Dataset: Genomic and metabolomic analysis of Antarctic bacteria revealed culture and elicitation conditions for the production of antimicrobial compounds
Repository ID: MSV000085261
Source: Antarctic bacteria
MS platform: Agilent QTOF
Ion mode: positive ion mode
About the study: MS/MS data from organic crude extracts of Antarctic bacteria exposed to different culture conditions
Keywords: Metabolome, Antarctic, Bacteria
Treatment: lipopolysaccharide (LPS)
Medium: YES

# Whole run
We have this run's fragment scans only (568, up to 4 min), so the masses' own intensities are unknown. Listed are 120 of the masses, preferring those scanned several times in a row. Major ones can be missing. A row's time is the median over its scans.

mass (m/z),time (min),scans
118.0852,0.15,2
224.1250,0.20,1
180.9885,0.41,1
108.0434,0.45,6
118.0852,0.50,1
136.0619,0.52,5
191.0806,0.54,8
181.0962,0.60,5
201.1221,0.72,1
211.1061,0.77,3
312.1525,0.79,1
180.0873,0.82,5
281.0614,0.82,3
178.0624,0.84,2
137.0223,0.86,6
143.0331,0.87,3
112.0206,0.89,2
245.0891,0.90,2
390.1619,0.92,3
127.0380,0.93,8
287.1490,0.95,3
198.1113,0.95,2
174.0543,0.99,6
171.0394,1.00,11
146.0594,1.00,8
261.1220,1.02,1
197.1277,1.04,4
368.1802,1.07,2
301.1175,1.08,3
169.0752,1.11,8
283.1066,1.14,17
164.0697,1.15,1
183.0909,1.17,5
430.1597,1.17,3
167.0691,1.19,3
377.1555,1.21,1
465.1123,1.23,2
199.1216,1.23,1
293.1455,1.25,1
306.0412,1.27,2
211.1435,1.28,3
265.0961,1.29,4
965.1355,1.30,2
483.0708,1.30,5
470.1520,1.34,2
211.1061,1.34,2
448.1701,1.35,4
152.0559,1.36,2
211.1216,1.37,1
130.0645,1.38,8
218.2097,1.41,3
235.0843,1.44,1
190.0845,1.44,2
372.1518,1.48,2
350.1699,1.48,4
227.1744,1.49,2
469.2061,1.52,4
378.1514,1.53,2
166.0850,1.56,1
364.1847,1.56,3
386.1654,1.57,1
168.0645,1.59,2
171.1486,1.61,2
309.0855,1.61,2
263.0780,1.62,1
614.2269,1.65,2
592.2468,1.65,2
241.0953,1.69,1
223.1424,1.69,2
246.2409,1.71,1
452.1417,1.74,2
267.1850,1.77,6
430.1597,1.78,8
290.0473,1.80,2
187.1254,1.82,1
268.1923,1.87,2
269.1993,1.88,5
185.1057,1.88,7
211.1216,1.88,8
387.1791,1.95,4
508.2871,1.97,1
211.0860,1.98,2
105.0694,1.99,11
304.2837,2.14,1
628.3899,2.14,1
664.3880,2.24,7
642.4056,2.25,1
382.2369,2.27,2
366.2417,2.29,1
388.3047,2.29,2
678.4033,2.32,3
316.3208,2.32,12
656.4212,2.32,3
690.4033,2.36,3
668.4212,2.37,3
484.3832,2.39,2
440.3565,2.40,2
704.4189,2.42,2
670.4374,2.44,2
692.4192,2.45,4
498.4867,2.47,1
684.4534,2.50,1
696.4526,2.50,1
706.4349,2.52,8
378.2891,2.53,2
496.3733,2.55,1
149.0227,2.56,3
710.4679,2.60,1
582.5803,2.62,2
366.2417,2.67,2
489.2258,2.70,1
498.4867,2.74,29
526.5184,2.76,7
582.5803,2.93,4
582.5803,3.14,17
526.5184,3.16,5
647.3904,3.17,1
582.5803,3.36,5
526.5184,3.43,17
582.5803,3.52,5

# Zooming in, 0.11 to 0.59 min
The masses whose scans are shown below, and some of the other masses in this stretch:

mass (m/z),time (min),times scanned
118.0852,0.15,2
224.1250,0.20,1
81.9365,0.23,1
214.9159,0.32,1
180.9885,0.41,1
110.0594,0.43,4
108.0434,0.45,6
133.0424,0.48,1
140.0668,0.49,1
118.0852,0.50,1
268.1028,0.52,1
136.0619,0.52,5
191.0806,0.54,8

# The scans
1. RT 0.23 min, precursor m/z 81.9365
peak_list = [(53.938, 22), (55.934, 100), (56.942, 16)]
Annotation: Likely inorganic or metal-containing ion. Confidence 0.80.

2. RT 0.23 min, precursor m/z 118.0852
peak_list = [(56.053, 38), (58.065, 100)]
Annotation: Composition C5H12NO2+; not identified further. This scan alone may not settle the call. Confidence 0.96.
Peak formulas, by exact mass:
58.065 C3H8N+ loss of C2H4O2

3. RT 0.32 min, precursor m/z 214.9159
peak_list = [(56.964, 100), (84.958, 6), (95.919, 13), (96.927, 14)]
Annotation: Likely inorganic or metal-containing ion. Confidence 0.80.

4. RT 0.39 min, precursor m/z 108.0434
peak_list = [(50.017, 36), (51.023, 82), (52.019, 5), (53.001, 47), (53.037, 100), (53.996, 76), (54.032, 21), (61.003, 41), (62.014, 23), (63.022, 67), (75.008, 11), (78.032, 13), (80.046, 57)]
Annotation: Ion C6H6NO+, likely [M+H]+ of C6H5NO; structure open. Confidence 0.92.
Structure candidates for C6H5NO [M+H]+, most likely first:
5-methylidenepyridin-2-one, C=C1C=CC(=O)N=C1 6%
3-methylidenepyridin-2-one, C=C1C=CC=NC1=O 5%
none of these 89%
Peak formulas, by exact mass:
78.032 C5H4N+ loss of CH2O
63.022 C5H3+ loss of CH3NO
54.032 C3H4N+ loss of C3H2O
53.996 C2NO+ loss of C4H6
53.037 C4H5+ loss of C2HNO
53.001 C3HO+ loss of C3H5N
51.023 C4H3+ loss of C2H3NO

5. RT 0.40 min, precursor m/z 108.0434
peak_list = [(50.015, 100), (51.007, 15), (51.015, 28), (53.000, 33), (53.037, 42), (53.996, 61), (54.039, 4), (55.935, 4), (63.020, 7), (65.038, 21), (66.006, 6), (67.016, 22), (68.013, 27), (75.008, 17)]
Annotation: Ion C6H6NO+, likely [M+H]+ of C6H5NO; structure open. Confidence 0.81.
Structure candidates for C6H5NO [M+H]+, most likely first:
5-methylidenepyridin-2-one, C=C1C=CC(=O)N=C1 6%
3-methylidenepyridin-2-one, C=C1C=CC=NC1=O 4%
C=CC=CC(=O)C#N (in silico) 3%
none of these 87%
Peak formulas, by exact mass:
68.013 C3H2NO+ loss of C3H4
65.038 C5H5+ loss of HNCO
53.996 C2NO+ loss of C4H6
53.037 C4H5+ loss of C2HNO
53.000 C3HO+ loss of C3H5N

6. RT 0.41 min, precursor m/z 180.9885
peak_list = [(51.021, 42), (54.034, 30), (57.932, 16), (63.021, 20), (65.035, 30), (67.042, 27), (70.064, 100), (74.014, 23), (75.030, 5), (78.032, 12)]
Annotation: Not annotated.

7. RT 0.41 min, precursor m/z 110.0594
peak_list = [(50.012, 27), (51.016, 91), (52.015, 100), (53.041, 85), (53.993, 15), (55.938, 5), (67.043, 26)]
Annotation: Tentative composition C6H8NO+. Some main peaks are unassigned, so the spectrum may be mixed.

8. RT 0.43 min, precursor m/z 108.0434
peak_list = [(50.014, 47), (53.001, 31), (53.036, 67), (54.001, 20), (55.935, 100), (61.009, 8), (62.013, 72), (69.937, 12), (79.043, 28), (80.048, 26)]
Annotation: Composition C6H6NO+; not identified further. This scan alone may not settle the call. Some main peaks are unassigned, so the spectrum may be mixed.

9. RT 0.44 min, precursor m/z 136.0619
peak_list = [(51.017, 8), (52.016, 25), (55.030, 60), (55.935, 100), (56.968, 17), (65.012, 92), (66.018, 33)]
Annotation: Composition C5H6N5+; not identified further. This scan alone may not settle the call. Some main peaks are unassigned, so the spectrum may be mixed.

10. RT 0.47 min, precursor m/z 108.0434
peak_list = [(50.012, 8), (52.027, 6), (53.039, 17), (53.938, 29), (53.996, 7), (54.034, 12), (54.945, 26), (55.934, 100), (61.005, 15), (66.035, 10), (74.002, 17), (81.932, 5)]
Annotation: Tentative composition C6H6NO+. This scan alone may not settle the call. Some main peaks are unassigned, so the spectrum may be mixed.

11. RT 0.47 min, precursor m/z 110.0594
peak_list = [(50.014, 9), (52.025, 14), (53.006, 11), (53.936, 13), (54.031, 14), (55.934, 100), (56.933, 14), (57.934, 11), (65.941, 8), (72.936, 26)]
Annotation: Tentative composition C6H8NO+. Some main peaks are unassigned, so the spectrum may be mixed.

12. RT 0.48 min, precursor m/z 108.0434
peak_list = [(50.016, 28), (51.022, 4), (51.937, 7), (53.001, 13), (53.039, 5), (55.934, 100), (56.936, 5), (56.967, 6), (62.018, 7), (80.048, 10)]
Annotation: Composition C6H6NO+; not identified further. This scan alone may not settle the call. Some main peaks are unassigned, so the spectrum may be mixed.

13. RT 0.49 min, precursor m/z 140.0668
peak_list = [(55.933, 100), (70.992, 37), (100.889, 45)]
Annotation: Composition C5H11NNaO2+; not identified further. Another ion of the same compound would help confirm this. Some main peaks are unassigned, so the spectrum may be mixed.

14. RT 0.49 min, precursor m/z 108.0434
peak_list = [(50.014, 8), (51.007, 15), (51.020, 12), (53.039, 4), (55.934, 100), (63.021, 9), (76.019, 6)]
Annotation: Composition C6H6NO+; not identified further. This scan alone may not settle the call. Some main peaks are unassigned, so the spectrum may be mixed.

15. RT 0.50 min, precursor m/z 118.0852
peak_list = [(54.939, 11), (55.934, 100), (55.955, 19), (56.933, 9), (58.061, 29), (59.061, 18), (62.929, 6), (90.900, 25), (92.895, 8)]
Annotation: Composition C5H12NO2+; not identified further. This scan alone may not settle the call. Some main peaks are unassigned, so the spectrum may be mixed.

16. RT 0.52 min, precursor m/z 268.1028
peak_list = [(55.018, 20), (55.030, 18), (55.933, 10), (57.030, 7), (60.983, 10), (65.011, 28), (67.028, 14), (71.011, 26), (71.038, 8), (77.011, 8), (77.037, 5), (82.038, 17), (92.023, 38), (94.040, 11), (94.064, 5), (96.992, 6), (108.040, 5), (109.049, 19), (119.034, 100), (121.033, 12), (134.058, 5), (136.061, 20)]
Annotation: Likely Adenosine, Nc1ncnc2c1ncn2C1OC(CO)C(O)C1O (C10H13N5O4, [M+H]+). Confidence 0.76. Likely class: Purine nucleosides.
Structure candidates for C10H13N5O4 [M+H]+, most likely first:
Adenosine, Nc1ncnc2c1ncn2C1OC(CO)C(O)C1O 76%
none of these 24%
Peak formulas, by exact mass:
96.992 C4HO3+
94.064 C6H8N+
94.040 C4H4N3+
92.023 C4H2N3+
77.037 C6H5+
67.028 C3H3N2+
55.030 C2H3N2+
55.018 C3H3O+

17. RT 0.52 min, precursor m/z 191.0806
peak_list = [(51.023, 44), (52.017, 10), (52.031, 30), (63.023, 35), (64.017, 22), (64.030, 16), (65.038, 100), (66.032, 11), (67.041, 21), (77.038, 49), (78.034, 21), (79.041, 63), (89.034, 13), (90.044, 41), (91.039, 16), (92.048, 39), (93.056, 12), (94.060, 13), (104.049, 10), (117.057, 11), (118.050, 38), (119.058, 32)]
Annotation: Ion C10H11N2O2+, likely [M+H]+ of C10H10N2O2; structure open. Confidence 0.91.
Peak formulas, by exact mass:
104.049 C7H6N+ loss of C3H5NO2
92.048 C6H6N+ loss of C4H5NO2
89.034 C2H5N2O2+
78.034 C5H4N+
77.038 C6H5+
66.032 C4H4N+
65.038 C5H5+
64.017 C4H2N+
63.023 C5H3+
52.017 C3H2N+
51.023 C4H3+

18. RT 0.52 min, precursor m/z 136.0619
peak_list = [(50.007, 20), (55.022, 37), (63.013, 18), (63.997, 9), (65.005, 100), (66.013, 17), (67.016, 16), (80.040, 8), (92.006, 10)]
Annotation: Tentative composition C5H6N5+. This scan alone may not settle the call. Some main peaks are unassigned, so the spectrum may be mixed.

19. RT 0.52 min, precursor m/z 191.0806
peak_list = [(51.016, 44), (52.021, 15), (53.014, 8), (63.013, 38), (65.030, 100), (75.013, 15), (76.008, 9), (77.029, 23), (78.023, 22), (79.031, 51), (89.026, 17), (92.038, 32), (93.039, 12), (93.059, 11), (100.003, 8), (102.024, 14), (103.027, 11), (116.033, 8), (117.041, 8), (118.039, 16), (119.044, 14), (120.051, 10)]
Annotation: Composition C10H11N2O2+; not identified further. This scan alone may not settle the call. Some main peaks are unassigned, so the spectrum may be mixed.

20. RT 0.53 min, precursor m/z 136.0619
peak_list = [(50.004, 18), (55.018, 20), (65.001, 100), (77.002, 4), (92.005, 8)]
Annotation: Tentative composition C5H6N5+. This scan alone may not settle the call. Some main peaks are unassigned, so the spectrum may be mixed.

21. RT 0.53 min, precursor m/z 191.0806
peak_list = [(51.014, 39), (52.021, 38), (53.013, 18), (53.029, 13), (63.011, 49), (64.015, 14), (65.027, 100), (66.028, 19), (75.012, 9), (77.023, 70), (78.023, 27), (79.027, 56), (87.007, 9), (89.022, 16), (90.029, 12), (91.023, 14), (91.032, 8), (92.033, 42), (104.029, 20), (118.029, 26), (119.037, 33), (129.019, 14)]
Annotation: Composition C10H11N2O2+; not identified further. This scan alone may not settle the call. Some main peaks are unassigned, so the spectrum may be mixed.

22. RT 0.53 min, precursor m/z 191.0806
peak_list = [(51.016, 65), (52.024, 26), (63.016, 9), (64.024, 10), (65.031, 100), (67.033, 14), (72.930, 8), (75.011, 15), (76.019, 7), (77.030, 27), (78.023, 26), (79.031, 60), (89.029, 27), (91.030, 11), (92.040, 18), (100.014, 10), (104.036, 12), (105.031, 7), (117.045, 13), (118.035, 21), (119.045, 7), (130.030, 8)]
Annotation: Tentative composition C10H11N2O2+. This scan alone may not settle the call. Some main peaks are unassigned, so the spectrum may be mixed.

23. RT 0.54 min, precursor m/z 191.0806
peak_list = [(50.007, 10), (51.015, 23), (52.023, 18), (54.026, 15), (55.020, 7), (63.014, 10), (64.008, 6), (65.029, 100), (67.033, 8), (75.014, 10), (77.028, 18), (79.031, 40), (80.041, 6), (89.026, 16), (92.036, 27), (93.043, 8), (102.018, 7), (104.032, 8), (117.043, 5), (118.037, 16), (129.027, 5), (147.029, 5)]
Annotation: Tentative composition C10H11N2O2+. This scan alone may not settle the call. Some main peaks are unassigned, so the spectrum may be mixed.

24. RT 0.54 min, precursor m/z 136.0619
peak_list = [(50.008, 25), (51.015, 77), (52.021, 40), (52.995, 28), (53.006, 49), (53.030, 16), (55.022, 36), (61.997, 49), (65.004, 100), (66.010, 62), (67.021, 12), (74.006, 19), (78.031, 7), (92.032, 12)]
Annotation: Tentative composition C5H6N5+. This scan alone may not settle the call. Some main peaks are unassigned, so the spectrum may be mixed.

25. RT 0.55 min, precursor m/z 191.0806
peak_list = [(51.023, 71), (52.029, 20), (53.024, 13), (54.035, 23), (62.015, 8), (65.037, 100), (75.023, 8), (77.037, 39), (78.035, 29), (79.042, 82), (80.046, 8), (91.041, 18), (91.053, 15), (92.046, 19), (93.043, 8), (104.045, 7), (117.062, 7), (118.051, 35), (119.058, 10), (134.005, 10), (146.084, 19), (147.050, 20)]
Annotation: Ion C10H11N2O2+, likely [M+H]+ of C10H10N2O2; structure open. Confidence 0.91.
Peak formulas, by exact mass:
91.053 C7H7+
78.035 C5H4N+
77.037 C6H5+
65.037 C5H5+
54.035 C3H4N+
51.023 C4H3+

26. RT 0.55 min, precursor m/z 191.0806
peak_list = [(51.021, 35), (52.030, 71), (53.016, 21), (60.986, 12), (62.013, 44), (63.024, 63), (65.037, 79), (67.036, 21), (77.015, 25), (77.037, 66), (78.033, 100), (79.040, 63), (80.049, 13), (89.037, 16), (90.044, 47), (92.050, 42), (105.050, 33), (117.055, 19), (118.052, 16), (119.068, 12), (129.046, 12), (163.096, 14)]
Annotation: Tentative composition C10H11N2O2+. Confidence 0.83.
Peak formulas, by exact mass:
92.050 C6H6N+ loss of C4H5NO2
89.037 C7H5+
80.049 C5H6N+
78.033 C5H4N+
77.037 C6H5+
65.037 C5H5+
63.024 C5H3+
51.021 C4H3+

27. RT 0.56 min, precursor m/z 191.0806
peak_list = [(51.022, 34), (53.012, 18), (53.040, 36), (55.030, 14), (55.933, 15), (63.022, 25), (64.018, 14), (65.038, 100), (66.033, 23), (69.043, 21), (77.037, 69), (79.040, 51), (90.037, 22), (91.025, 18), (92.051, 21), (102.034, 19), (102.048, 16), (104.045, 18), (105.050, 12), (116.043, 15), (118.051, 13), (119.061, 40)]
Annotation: Tentative composition C10H11N2O2+. Confidence 0.63.
Peak formulas, by exact mass:
119.061 C7H7N2+ loss of C3H4O2
102.034 C7H4N+ loss of C3H7NO2
77.037 C6H5+
69.043 C3H5N2+
66.033 C4H4N+
65.038 C5H5+
64.018 C4H2N+
63.022 C5H3+
55.030 C2H3N2+
53.040 C4H5+
53.012 C2HN2+
51.022 C4H3+

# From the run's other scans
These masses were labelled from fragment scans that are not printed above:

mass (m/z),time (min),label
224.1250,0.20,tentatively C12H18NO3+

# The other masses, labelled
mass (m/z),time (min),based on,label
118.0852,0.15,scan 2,probably C5H12NO2+
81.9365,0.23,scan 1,probably an inorganic or metal-containing ion
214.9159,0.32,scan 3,probably an inorganic or metal-containing ion
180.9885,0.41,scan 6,unknown
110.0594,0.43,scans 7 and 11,tentatively C6H8NO+ (the spectrum may be mixed)
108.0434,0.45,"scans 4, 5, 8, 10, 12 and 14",probably C6H5NO [M+H]+
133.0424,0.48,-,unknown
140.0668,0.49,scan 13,probably C5H11NNaO2+ (the spectrum may be mixed)
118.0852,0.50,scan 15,probably C5H12NO2+ (the spectrum may be mixed)
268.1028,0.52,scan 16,"likely Adenosine, C10H13N5O4 [M+H]+"
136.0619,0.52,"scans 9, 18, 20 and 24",probably C5H6N5+ (the spectrum may be mixed)
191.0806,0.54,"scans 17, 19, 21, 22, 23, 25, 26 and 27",probably C10H10N2O2 [M+H]+